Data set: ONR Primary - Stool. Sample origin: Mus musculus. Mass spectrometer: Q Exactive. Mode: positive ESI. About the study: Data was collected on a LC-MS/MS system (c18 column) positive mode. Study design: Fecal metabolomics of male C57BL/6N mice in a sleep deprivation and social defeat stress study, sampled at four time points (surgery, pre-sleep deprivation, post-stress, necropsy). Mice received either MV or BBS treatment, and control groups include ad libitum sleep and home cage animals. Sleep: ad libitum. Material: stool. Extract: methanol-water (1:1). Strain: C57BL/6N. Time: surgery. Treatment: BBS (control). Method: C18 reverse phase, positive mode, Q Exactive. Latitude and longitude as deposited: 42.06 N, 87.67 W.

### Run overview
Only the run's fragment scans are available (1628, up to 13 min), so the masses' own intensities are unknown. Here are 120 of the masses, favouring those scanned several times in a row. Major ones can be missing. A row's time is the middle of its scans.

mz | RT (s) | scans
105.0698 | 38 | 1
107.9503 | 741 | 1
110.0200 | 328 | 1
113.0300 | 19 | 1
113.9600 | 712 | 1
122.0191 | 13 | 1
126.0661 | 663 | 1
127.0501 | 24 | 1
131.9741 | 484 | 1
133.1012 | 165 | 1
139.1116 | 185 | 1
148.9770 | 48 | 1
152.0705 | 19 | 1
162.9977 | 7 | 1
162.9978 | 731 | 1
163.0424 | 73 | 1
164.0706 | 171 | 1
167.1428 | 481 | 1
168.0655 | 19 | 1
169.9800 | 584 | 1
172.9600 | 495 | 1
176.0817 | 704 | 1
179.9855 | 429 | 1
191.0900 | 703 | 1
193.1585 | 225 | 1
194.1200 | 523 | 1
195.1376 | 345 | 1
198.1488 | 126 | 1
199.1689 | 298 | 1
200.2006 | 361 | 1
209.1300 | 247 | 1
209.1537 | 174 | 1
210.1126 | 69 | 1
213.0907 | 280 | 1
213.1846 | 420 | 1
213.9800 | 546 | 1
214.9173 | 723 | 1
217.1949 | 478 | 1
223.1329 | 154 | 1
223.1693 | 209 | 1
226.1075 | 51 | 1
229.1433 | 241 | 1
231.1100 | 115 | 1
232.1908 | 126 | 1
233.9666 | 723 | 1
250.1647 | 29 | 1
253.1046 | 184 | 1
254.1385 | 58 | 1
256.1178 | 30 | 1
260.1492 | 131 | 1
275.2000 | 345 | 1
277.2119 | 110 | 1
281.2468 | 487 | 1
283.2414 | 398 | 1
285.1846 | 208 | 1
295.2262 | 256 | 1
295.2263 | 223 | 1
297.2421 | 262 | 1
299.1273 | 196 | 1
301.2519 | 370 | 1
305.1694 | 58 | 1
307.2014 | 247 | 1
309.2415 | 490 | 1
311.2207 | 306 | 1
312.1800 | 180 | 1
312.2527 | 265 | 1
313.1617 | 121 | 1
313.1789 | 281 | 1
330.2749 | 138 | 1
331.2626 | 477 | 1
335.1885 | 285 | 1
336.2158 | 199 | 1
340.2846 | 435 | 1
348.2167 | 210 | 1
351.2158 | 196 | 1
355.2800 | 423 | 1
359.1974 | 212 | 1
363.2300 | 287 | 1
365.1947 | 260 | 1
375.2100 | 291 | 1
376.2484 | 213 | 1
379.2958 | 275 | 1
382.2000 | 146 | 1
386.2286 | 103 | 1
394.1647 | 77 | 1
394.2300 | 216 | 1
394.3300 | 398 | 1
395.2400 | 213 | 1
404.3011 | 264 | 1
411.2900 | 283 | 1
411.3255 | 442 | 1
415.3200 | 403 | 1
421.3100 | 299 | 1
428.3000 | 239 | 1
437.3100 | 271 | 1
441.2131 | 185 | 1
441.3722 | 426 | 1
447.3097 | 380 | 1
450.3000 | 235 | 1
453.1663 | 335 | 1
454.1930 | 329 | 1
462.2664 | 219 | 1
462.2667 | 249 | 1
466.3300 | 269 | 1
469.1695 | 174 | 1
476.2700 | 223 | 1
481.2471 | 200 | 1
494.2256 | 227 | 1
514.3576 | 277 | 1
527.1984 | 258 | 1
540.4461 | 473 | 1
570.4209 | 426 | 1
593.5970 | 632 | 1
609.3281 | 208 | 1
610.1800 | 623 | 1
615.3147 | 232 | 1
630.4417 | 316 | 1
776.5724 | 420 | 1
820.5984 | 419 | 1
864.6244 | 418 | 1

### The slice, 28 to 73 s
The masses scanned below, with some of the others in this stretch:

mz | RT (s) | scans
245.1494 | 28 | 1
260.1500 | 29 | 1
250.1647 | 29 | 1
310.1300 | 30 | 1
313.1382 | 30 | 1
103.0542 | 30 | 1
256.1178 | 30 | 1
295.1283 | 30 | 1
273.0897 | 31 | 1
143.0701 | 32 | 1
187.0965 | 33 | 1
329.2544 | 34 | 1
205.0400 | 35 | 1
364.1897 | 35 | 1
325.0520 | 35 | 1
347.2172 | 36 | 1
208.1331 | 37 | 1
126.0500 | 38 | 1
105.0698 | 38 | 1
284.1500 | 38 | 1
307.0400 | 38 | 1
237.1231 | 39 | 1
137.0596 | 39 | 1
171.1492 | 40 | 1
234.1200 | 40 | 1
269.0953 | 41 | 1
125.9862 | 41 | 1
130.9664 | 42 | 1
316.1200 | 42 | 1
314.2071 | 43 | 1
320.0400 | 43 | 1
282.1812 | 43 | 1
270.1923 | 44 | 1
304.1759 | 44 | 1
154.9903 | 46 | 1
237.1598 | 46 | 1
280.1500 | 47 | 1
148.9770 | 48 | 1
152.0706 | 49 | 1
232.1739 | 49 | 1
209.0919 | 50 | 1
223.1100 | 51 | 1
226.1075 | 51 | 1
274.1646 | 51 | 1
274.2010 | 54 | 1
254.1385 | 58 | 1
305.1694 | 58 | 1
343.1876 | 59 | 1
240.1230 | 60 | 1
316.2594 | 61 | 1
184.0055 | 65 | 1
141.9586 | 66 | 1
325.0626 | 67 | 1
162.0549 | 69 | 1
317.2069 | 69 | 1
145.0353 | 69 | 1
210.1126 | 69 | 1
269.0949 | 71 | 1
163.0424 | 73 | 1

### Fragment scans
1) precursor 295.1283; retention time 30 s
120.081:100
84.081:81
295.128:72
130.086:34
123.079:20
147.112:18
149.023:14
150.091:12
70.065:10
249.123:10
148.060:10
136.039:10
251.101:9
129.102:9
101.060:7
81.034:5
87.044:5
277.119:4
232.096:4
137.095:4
Tentative composition C14H19N2O5+. Confidence 0.80.
Fragment ions:
- 70.065 = C4H8N+
- 81.034 = C5H5O+
- 84.081 = C5H10N+
- 87.044 = C4H7O2+
- 101.060 = C5H9O2+ (loss of C9H10N2O3)
- 120.081 = C8H10N+ (loss of C6H9NO5)
- 129.102 = C6H13N2O+ (loss of C8H6O4)
- 130.086 = C6H12NO2+ (loss of C8H7NO3)
- 136.039 = C7H6NO2+ (loss of C7H13NO3)
- 147.112 = C6H15N2O2+ (loss of C8H4O3)
- 148.060 = C5H10NO4+ (loss of C9H9NO)
- 149.023 = C8H5O3+ (loss of C6H14N2O2)
- 150.091 = C9H12NO+ (loss of C5H7NO4)
- 232.096 = C13H14NO3+ (loss of CH5NO2)
- 249.123 = C13H17N2O3+ (loss of CH2O2)
- 277.119 = C14H17N2O4+ (loss of H2O)
- 295.128 = precursor

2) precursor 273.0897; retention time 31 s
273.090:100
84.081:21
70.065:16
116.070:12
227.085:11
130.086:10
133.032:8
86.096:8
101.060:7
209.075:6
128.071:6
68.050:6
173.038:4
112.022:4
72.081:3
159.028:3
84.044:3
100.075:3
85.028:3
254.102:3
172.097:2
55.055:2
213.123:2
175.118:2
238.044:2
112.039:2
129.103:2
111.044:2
Likely formula C11H16N2O4S ([M+H]+, ion C11H17N2O4S+). Confidence 0.80.
Fragment ions:
- 55.055 = C4H7+
- 68.050 = C4H6N+
- 70.065 = C4H8N+
- 72.081 = C4H10N+
- 84.044 = C4H6NO+ (loss of C7H11NO3S)
- 84.081 = C5H10N+ (loss of C6H7NO4S)
- 85.028 = C4H5O2+ (loss of C7H12N2O2S)
- 86.096 = C5H12N+ (loss of C6H5NO4S)
- 100.075 = C5H10NO+ (loss of C6H7NO3S)
- 101.060 = C5H9O2+ (loss of C6H8N2O2S)
- 111.044 = C6H7O2+ (loss of C5H10N2O2S)
- 112.022 = C5H6NS+ (loss of C6H11NO4)
- 112.039 = C5H6NO2+ (loss of C6H11NO2S)
- 116.070 = C5H10NO2+ (loss of C6H7NO2S)
- 128.071 = C6H10NO2+ (loss of C5H7NO2S)
- 129.103 = C6H13N2O+ (loss of C5H4O3S)
- 130.086 = C6H12NO2+ (loss of C5H5NO2S)
- 133.032 = C5H9O2S+ (loss of C6H8N2O2)
- 172.097 = C8H14NO3+ (loss of C3H3NOS)
- 173.038 = C6H9N2O2S+ (loss of C5H8O2)
- 209.075 = C10H13N2OS+ (loss of CH2O2 + H2O)
- 213.123 = C10H17N2O3+ (loss of COS)
- 227.085 = C10H15N2O2S+ (loss of CH2O2)
- 273.090 = precursor

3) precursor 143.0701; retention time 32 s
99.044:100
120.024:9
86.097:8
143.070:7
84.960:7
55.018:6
Ion formula C7H11O3+; adduct and structure open. Possibly formed in the source. Confidence 0.99.
Fragment ions:
- 55.018 = C3H3O+ (loss of C4H8O2)
- 99.044 = C5H7O2+ (loss of C2H4O)
- 143.070 = precursor

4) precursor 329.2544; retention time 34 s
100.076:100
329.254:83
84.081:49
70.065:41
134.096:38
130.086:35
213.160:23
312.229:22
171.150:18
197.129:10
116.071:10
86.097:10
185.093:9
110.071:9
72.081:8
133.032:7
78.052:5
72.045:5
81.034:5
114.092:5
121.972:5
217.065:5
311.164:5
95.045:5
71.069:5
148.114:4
Likely formula C16H32N4O3 ([M+H]+, ion C16H33N4O3+). Confidence 0.92.
Fragment ions:
- 70.065 = C4H8N+
- 72.045 = C3H6NO+
- 72.081 = C4H10N+
- 81.034 = C5H5O+
- 84.081 = C5H10N+
- 86.097 = C5H12N+
- 100.076 = C5H10NO+
- 110.071 = C5H8N3+
- 114.092 = C6H12NO+
- 116.071 = C5H10NO2+
- 130.086 = C6H12NO2+ (loss of C10H21N3O)
- 134.096 = C9H12N+
- 171.150 = C9H19N2O+ (loss of C7H14N2O2)
- 185.093 = C8H13N2O3+ (loss of C8H20N2)
- 197.129 = C10H17N2O2+ (loss of C6H16N2O)
- 213.160 = C11H21N2O2+ (loss of C5H12N2O)
- 312.229 = C16H30N3O3+ (loss of NH3)
- 329.254 = precursor

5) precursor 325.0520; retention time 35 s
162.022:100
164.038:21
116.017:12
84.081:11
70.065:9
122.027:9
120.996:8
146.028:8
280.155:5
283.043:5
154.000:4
Formula C10H16N2O6S2, ion [M+H]+. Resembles N,N'-Diacetyl-L-cystine (N(C(C)=O)C(CSSCC(NC(C)=O)C(=O)O)C(=O)O) but not peak for peak; possibly an isomer.
Fragment ions:
- 116.017 = C4H6NOS+
- 120.996 = C3H5O3S+
- 122.027 = C3H8NO2S+
- 146.028 = C5H8NO2S+ (loss of C5H9NO4S)
- 154.000 = C3H8NO2S2+ (loss of C7H9NO4)
- 162.022 = C5H8NO3S+ (loss of C5H9NO3S)
- 164.038 = C5H10NO3S+ (loss of C5H7NO3S)
- 283.043 = C8H15N2O5S2+ (loss of C2H2O)

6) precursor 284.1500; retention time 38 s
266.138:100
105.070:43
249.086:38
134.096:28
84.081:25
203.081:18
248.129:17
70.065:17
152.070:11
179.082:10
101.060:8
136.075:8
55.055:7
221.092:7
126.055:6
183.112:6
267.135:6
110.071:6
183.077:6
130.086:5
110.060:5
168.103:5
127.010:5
Likely formula C14H21NO5 ([M+H]+, ion C14H22NO5+). Confidence 0.90.
Fragment ions:
- 55.055 = C4H7+
- 70.065 = C4H8N+
- 84.081 = C5H10N+
- 101.060 = C5H9O2+ (loss of C9H13NO3)
- 105.070 = C8H9+ (loss of C6H13NO5)
- 110.060 = C6H8NO+ (loss of C8H14O4)
- 126.055 = C6H8NO2+ (loss of C8H14O3)
- 130.086 = C6H12NO2+ (loss of C8H10O3)
- 134.096 = C9H12N+ (loss of C5H10O5)
- 136.075 = C8H10NO+ (loss of C6H12O4)
- 152.070 = C8H10NO2+ (loss of C6H12O3)
- 248.129 = C14H18NO3+ (loss of 2 H2O)
- 266.138 = C14H20NO4+ (loss of H2O)

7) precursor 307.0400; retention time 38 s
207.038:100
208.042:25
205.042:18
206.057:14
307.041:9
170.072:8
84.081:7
Tentative composition C10H15N2O5S2+. This ion alone may not settle the call. Confidence 0.69.
Fragment ions:
- 84.081 = C5H10N+
- 307.041 = precursor

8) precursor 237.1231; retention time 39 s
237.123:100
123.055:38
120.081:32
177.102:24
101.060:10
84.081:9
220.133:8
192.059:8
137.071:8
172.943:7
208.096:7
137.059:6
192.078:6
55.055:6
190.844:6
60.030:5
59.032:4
Likely formula C12H16N2O3 ([M+H]+, ion C12H17N2O3+). Confidence 0.85.
Fragment ions:
- 55.055 = C4H7+ (loss of C8H10N2O3)
- 84.081 = C5H10N+ (loss of C7H7NO3)
- 101.060 = C5H9O2+ (loss of C7H8N2O)
- 120.081 = C8H10N+ (loss of C4H7NO3)
- 123.055 = C6H7N2O+ (loss of C6H10O2)
- 137.059 = C8H9O2+ (loss of C4H8N2O)
- 137.071 = C7H9N2O+ (loss of C5H8O2)
- 177.102 = C10H13N2O+ (loss of C2H4O2)
- 192.078 = C11H12O3+•
- 208.096 = C11H14NO3+ (loss of CH3N)
- 237.123 = precursor

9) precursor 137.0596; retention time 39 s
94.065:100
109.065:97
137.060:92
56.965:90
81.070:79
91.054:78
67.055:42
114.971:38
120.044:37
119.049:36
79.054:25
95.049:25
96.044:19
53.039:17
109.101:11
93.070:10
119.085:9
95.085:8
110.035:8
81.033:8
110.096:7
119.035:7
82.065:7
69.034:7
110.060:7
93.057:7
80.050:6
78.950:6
Ion formula C8H9O2+; adduct and structure open. Confidence 0.99.
Fragment ions:
- 53.039 = C4H5+ (loss of C4H4O2)
- 67.055 = C5H7+ (loss of C3H2O2)
- 69.034 = C4H5O+ (loss of C4H4O)
- 79.054 = C6H7+ (loss of C2H2O2)
- 81.033 = C5H5O+ (loss of C3H4O)
- 81.070 = C6H9+ (loss of C2O2)
- 91.054 = C7H7+ (loss of CH2O2)
- 93.070 = C7H9+ (loss of CO2)
- 95.049 = C6H7O+ (loss of C2H2O)
- 109.065 = C7H9O+ (loss of CO)
- 119.049 = C8H7O+ (loss of H2O)
- 137.060 = precursor

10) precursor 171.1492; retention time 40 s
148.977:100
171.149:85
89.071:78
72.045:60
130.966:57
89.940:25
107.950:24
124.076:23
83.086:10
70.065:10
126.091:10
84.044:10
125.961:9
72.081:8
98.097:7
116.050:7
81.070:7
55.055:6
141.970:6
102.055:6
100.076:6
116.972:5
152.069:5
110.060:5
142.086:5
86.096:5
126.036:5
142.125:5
Tentative composition C9H19N2O+.

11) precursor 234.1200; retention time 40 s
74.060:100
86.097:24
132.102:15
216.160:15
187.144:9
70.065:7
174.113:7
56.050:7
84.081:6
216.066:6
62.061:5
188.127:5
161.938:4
By mass alone: 174.113 C8H16NO3+, 132.102 C6H14NO2+, 86.097 C5H12N+, 84.081 C5H10N+, 74.060 C3H8NO+, 70.065 C4H8N+, 56.050 C3H6N+. Commonly read as 86.097 (leucine or isoleucine immonium), though other structures fit.

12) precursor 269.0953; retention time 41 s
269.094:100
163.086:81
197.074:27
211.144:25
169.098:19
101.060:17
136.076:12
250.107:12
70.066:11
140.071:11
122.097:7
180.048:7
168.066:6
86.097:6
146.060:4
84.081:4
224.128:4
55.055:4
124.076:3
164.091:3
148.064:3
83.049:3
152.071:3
By mass alone: 169.098 C8H13N2O2+, 140.071 C7H10NO2+, 136.076 C8H10NO+, 122.097 C8H12N+, 101.060 C5H9O2+, 86.097 C5H12N+, 84.081 C5H10N+, 70.066 C4H8N+, 55.055 C4H7+.

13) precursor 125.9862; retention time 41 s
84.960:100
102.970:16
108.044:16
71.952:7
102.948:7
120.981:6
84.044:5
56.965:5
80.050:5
Reads as calcium adduct ion (CaC3H4NO2+). Confidence 0.65.

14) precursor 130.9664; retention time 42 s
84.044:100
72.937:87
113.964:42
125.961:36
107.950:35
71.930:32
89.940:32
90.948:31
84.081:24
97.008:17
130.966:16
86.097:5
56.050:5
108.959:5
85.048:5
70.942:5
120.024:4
Reads as inorganic or metal-containing ion. Confidence 0.80.

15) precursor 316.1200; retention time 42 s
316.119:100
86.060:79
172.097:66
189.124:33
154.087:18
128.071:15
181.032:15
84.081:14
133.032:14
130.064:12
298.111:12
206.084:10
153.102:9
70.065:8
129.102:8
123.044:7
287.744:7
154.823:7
By mass alone: 172.097 C8H14NO3+, 154.087 C8H12NO2+, 130.064 C9H8N+, 128.071 C6H10NO2+, 123.044 C7H7O2+, 86.060 C4H8NO+, 84.081 C5H10N+, 70.065 C4H8N+. Commonly read as 130.064 (indole methylene), 84.081 (lysine or pipecolate immonium), though other structures fit.

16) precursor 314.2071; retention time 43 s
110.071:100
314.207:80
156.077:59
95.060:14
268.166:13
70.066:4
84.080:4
Likely formula C15H27N3O4 ([M+H]+, ion C15H28N3O4+). This scan alone may not settle the call. Confidence 0.75.
Fragment ions:
- 70.066 = C4H8N+
- 84.080 = C5H10N+
- 95.060 = C5H7N2+
- 110.071 = C5H8N3+
- 156.077 = C6H10N3O2+ (loss of C9H18O2)
- 268.166 = C13H22N3O3+ (loss of C2H6O)
- 314.207 = precursor

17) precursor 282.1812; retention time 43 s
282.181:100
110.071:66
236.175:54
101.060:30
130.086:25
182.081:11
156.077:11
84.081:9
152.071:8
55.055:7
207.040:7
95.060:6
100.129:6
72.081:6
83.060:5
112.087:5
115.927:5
[M+H]+ of C14H23N3O3; probably 3-(1H-imidazol-5-yl)-2-(octanoylamino)propanoic acid, CCCCCCCC(=O)NC(Cc1cnc[nH]1)C(=O)O or a near isomer. Confidence 0.77. Likely class: Carboxylic acids and derivatives.
Fragment ions:
- 55.055 = C4H7+
- 72.081 = C4H10N+
- 83.060 = C4H7N2+ (loss of C10H17NO3)
- 84.081 = C5H10N+ (loss of C9H14N2O3)
- 95.060 = C5H7N2+ (loss of C9H17NO3)
- 101.060 = C5H9O2+ (loss of C9H15N3O)
- 110.071 = C5H8N3+ (loss of C9H16O3)
- 112.087 = C5H10N3+ (loss of C9H14O3)
- 130.086 = C6H12NO2+ (loss of C8H12N2O)
- 152.071 = C8H10NO2+ (loss of C6H14N2O)
- 156.077 = C6H10N3O2+ (loss of C8H14O)
- 182.081 = C9H12NO3+ (loss of C5H12N2)
- 236.175 = C13H22N3O+ (loss of CH2O2)
- 282.181 = precursor
Candidates for C14H23N3O3 [M+H]+, with the chance of each:
- 3-(1H-imidazol-5-yl)-2-(octanoylamino)propanoic acid, CCCCCCCC(=O)NC(Cc1cnc[nH]1)C(=O)O (0.20)
- other (0.80)

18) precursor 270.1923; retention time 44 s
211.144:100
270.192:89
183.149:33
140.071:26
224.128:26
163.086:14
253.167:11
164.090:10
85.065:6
[M+H]+ of C12H23N5O2; a weak lead is cyclo(L-Leu-Arg), CC(C)CC1NC(=O)C(CCCNC(=N)N)NC1=O or something close to it. Confidence 0.52. Likely class: Carboxylic acids and derivatives.
Fragment ions:
- 85.065 = C5H9O+ (loss of C7H15N5O)
- 140.071 = C7H10NO2+ (loss of C5H14N4)
- 163.086 = C9H11N2O+
- 183.149 = C10H19N2O+ (loss of C2H5N3O)
- 211.144 = C11H19N2O2+ (loss of CH5N3)
- 253.167 = C12H21N4O2+ (loss of NH3)
- 270.192 = precursor
Candidates for C12H23N5O2 [M+H]+, with the chance of each:
- cyclo(L-Leu-Arg), CC(C)CC1NC(=O)C(CCCNC(=N)N)NC1=O (0.41)
- CCC(C)C1NC(=O)C(CCCNC(=N)N)NC1=O (in silico) (0.05)
- other (0.54)

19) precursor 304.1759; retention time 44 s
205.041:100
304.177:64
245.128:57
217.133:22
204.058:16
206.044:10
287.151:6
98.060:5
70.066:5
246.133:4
Tentative composition C15H22N5O2+. This scan alone may not settle the call.

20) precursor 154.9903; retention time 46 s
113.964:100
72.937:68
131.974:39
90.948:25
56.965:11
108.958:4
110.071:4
Reads as inorganic or metal-containing ion. Confidence 0.80.

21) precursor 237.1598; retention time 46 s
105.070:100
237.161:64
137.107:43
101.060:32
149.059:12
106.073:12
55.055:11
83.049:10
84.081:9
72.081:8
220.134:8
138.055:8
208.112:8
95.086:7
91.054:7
Tentative composition C13H21N2O2+. This scan alone may not settle the call. Confidence 0.90.
Fragment ions:
- 55.055 = C4H7+ (loss of C9H14N2O2)
- 72.081 = C4H10N+ (loss of C9H11NO2)
- 83.049 = C5H7O+ (loss of C8H14N2O)
- 84.081 = C5H10N+ (loss of C8H11NO2)
- 91.054 = C7H7+ (loss of C6H14N2O2)
- 95.086 = C7H11+ (loss of C6H10N2O2)
- 101.060 = C5H9O2+ (loss of C8H12N2)
- 105.070 = C8H9+ (loss of C5H12N2O2)
- 137.107 = C8H13N2+ (loss of C5H8O2)
- 138.055 = C7H8NO2+ (loss of C6H13N)
- 149.059 = C9H9O2+ (loss of C4H12N2)
- 237.161 = precursor

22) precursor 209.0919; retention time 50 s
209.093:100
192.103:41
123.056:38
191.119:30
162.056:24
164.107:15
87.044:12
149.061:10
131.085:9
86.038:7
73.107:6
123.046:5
Tentative composition C10H13N2O3+. This ion alone may not settle the call.

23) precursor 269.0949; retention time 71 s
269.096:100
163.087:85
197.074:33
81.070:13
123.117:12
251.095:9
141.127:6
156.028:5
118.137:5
Tentative composition C12H17N2O3S+. Confidence 0.71.
Fragment ions:
- 81.070 = C6H9+ (loss of C6H8N2O3S)
- 123.117 = C9H15+ (loss of C3H2N2O3S)
- 141.127 = C9H17O+ (loss of C3N2O2S)
- 163.087 = C9H11N2O+ (loss of C3H6O2S)
- 197.074 = C9H13N2OS+ (loss of C3H4O2)
- 269.096 = precursor

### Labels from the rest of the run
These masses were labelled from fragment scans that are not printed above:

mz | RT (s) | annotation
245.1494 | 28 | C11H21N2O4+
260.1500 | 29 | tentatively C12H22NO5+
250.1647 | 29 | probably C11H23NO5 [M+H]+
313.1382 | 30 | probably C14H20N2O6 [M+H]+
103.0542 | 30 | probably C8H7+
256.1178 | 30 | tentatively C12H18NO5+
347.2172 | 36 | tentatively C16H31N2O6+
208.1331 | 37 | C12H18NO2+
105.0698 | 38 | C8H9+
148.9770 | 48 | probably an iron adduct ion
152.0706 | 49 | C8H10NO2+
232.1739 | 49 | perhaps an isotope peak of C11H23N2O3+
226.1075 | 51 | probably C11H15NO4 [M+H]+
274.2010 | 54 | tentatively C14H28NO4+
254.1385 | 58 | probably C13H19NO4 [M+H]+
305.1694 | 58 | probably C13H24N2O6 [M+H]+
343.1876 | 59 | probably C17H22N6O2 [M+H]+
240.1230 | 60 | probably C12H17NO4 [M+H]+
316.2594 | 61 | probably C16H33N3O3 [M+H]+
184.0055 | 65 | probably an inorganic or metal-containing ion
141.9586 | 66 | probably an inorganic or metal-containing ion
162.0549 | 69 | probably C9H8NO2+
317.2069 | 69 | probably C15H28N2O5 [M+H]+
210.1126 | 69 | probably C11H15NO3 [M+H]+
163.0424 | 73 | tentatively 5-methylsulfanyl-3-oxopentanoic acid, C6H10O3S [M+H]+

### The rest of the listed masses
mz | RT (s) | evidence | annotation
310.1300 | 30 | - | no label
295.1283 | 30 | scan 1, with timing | probably [M+H-H2O]+ of the molecule that gives 313.1382 (C14H20N2O6)
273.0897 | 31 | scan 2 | probably C11H16N2O4S [M+H]+
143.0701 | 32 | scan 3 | C7H11O3+
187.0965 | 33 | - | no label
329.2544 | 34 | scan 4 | probably C16H32N4O3 [M+H]+
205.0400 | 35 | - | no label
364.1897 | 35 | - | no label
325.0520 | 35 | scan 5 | tentatively N,N'-Diacetyl-L-cystine or an isomer, C10H16N2O6S2 [M+H]+
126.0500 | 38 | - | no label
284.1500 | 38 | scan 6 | probably C14H21NO5 [M+H]+
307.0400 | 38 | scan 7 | tentatively C10H15N2O5S2+
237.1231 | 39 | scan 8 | probably C12H16N2O3 [M+H]+
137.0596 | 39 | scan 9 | C8H9O2+
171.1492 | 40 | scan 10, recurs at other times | tentatively C9H19N2O+ (perhaps background, or a peak's tail)
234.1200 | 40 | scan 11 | no label
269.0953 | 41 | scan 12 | no label
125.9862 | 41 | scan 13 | probably a calcium adduct ion
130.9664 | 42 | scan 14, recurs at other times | probably an inorganic or metal-containing ion (perhaps background, or a peak's tail)
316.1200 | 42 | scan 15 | no label
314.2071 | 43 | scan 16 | probably C15H27N3O4 [M+H]+
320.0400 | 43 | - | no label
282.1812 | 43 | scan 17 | likely 3-(1H-imidazol-5-yl)-2-(octanoylamino)propanoic acid or an isomer, C14H23N3O3 [M+H]+
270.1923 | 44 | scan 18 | tentatively cyclo(L-Leu-Arg) or an isomer, C12H23N5O2 [M+H]+
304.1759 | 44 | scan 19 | tentatively C15H22N5O2+
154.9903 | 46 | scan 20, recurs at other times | probably an inorganic or metal-containing ion (perhaps background, or a peak's tail)
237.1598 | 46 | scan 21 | tentatively C13H21N2O2+
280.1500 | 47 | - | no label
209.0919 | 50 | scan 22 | tentatively C10H13N2O3+
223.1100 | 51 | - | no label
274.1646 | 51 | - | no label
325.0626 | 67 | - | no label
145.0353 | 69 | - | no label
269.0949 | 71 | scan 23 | tentatively C12H17N2O3S+

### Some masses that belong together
- At 30 s, 2 masses probably come from one molecule, C14H20N2O6: 313.1382 [M+H]+ and 295.1283 [M+H-H2O]+.